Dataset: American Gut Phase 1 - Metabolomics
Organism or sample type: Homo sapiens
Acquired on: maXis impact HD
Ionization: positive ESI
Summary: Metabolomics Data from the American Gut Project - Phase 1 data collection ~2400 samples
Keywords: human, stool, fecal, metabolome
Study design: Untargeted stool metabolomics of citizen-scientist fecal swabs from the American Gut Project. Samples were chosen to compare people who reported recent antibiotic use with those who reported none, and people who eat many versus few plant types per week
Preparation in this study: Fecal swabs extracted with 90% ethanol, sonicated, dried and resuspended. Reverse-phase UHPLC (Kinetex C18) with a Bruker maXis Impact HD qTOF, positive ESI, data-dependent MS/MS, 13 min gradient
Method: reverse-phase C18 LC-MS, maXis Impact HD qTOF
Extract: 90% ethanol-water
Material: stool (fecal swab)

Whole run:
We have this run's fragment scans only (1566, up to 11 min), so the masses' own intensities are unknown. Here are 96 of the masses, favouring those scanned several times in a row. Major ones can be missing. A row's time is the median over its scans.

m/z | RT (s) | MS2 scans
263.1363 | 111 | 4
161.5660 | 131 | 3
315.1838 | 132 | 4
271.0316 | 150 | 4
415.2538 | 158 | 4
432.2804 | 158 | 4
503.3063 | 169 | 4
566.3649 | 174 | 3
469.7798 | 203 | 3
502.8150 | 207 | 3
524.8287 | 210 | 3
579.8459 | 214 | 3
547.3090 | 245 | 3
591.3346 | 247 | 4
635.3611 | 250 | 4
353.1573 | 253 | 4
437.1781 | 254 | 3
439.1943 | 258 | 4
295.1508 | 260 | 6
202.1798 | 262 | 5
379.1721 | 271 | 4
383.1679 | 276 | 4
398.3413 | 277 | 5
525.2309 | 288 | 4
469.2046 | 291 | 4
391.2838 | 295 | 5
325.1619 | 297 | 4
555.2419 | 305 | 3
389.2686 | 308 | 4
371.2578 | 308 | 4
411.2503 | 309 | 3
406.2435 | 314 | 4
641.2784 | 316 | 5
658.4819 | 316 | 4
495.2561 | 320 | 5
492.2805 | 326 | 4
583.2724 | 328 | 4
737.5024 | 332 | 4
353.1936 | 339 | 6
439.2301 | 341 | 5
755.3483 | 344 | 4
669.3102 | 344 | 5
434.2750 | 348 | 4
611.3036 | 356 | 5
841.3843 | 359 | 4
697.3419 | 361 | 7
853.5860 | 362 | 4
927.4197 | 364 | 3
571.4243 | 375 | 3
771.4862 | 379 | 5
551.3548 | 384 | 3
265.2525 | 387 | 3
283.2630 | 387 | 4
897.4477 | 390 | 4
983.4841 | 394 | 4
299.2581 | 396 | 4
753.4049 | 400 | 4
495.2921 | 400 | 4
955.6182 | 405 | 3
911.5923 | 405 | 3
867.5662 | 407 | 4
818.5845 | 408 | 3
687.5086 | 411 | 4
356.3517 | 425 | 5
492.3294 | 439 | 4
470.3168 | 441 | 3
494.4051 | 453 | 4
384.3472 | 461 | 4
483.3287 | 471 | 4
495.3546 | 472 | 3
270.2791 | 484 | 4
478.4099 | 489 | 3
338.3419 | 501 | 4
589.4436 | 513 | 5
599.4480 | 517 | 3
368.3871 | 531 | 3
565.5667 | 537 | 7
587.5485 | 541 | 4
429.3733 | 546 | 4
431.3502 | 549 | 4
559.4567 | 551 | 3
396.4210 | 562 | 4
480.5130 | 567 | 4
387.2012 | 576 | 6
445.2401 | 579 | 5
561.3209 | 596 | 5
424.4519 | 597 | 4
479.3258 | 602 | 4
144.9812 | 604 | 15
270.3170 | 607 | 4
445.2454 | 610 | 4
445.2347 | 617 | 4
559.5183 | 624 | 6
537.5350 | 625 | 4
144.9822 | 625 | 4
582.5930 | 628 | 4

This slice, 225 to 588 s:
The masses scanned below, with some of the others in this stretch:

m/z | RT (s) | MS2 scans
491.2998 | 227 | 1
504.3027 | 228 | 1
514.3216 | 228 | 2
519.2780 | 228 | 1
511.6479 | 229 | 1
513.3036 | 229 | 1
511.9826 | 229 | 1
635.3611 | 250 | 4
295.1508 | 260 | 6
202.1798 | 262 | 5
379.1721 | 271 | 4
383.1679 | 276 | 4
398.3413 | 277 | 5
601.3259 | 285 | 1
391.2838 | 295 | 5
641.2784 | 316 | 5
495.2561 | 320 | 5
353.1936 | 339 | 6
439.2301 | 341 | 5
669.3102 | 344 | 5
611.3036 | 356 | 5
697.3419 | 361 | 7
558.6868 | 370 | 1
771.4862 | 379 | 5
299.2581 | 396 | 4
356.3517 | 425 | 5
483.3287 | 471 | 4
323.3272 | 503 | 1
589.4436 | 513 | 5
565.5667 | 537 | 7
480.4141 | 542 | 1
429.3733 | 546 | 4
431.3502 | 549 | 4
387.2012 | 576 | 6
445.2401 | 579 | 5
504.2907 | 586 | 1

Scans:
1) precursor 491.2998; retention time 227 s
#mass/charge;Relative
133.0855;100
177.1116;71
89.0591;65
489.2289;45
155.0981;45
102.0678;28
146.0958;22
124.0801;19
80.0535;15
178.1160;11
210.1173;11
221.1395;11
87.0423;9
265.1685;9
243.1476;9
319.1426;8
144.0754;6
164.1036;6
Tentative composition C28H43O7+. This ion alone may not settle the call. Confidence 0.65.

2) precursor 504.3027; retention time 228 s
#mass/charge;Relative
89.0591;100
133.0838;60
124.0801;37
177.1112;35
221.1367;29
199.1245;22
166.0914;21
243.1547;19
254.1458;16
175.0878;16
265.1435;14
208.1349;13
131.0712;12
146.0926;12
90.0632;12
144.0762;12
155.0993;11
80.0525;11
Tentative composition C21H46NO12+. A better scan would help confirm this.

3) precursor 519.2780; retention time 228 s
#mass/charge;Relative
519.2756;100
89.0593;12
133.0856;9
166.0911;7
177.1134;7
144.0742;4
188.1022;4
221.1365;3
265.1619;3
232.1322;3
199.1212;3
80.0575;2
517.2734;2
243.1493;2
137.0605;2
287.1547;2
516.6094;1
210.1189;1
Tentative composition C25H43O11+. A better scan would help confirm this.

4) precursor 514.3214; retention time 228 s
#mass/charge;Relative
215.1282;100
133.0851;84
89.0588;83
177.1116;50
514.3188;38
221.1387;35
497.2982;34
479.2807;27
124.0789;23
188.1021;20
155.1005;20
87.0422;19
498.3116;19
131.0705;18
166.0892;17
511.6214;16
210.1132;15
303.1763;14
C23H48NO11+; most likely C23H44O11 as [M+NH4]+. No structure assigned. Confidence 0.89.
Possible structures for C23H44O11 [M+NH4]+ (probability):
  O=C(O)CCCCCCCC(=O)OCCOCCOCCOCCOCCOCCOCCO (in silico) (0.18)
  something else (0.82)
Peak formulas, by exact mass:
  514.3188 C23H48NO11+ precursor
  221.1387 C10H21O5+
  215.1282 C11H19O4+
  210.1132 C11H16NO3+
  177.1116 C8H17O4+
  133.0851 C6H13O3+
  131.0705 C6H11O3+
  89.0588 C4H9O2+

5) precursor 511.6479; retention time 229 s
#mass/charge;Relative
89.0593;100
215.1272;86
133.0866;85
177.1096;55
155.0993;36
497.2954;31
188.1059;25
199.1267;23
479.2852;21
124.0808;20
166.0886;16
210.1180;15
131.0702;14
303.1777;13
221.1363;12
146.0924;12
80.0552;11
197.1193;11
Fragments with one fitting formula: 133.0866 C6H13O3+, 89.0593 C4H9O2+. Commonly read as 133.0866 (polyethylene glycol unit), 89.0593 (polyethylene glycol unit), though other structures fit.

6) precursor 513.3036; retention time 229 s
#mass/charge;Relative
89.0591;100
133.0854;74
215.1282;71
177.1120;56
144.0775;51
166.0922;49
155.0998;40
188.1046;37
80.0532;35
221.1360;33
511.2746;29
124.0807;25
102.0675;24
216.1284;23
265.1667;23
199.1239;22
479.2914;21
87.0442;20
Fragments with one fitting formula: 89.0591 C4H9O2+, 87.0442 C4H7O2+. Commonly read as 89.0591 (polyethylene glycol unit), though other structures fit.

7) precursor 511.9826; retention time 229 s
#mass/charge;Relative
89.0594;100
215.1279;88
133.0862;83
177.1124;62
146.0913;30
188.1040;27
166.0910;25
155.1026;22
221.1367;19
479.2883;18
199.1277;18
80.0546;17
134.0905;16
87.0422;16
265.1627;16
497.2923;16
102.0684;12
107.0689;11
Fragments with one fitting formula: 146.0913 C5H12N3O2+, 133.0862 C6H13O3+, 89.0594 C4H9O2+. Commonly read as 133.0862 (polyethylene glycol unit), 89.0594 (polyethylene glycol unit), though other structures fit.

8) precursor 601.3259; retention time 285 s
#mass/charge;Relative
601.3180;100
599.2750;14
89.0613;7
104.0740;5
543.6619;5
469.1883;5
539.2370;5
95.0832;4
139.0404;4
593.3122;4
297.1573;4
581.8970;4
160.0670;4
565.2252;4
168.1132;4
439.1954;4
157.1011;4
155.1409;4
Fragments with one fitting formula: 157.1011 C12H13+.

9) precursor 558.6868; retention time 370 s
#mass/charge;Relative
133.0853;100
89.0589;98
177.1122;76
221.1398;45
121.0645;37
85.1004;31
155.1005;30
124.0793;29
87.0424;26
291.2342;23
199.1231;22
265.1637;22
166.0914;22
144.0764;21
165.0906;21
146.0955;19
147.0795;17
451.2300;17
Fragments with one fitting formula: 146.0955 C10H12N+, 89.0589 C4H9O2+, 85.1004 C6H13+. Commonly read as 89.0589 (polyethylene glycol unit), though other structures fit.

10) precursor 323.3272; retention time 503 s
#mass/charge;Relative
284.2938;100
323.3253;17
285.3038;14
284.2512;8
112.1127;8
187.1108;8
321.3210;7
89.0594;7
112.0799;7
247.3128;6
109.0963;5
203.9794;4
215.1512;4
Fragments with one fitting formula: 112.1127 C7H14N+, 89.0594 C4H9O2+.

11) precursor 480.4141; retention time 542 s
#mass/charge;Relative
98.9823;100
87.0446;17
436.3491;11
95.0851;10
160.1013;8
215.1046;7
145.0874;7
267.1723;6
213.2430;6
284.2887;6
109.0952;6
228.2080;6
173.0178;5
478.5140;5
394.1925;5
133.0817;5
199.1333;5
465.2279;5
Tentative composition C26H59NO4P+. A better scan would help confirm this. Much of the strong signal is not assigned to this ion.

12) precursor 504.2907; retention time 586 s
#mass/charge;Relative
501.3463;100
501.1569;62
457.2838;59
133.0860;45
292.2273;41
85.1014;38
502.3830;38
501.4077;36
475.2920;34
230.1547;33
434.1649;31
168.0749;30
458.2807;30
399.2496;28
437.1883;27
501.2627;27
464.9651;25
Fragments with one fitting formula: 133.0860 C6H13O3+, 85.1014 C6H13+. Commonly read as 133.0860 (polyethylene glycol unit), though other structures fit.

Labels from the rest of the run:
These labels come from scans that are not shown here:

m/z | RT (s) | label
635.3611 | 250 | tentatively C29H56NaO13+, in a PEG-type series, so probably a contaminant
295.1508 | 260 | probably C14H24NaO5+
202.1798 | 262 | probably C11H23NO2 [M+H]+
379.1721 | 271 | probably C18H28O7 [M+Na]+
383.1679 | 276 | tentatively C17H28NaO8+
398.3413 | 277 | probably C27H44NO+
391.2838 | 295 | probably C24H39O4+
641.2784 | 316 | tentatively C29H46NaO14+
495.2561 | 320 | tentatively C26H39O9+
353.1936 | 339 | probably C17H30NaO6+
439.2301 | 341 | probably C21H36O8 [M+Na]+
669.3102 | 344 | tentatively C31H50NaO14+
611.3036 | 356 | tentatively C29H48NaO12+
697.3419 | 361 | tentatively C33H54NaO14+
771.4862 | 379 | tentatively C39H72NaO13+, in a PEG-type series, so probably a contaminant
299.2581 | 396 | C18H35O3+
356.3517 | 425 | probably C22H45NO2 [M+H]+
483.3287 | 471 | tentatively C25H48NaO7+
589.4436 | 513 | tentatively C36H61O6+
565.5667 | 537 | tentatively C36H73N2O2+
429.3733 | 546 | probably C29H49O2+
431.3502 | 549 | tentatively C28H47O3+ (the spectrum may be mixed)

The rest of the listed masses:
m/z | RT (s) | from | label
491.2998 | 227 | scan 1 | tentatively C28H43O7+, in a PEG-type series, so probably a contaminant
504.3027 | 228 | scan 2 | tentatively C21H46NO12+
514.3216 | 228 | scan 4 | probably C23H44O11 [M+NH4]+
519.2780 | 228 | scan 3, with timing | tentatively C25H43O11+, though it may just be [M+Na]+ of the molecule that gives 514.3216 (C23H44O11)
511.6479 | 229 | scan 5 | no label
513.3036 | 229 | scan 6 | no label
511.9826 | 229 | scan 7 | no label
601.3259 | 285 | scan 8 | no label
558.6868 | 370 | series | probably an ethoxylated polymer, one of a series with steps of C2H4O
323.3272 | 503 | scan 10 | no label
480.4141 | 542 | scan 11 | tentatively C26H59NO4P+ (the spectrum may be mixed)
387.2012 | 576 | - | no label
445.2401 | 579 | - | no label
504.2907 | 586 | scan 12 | no label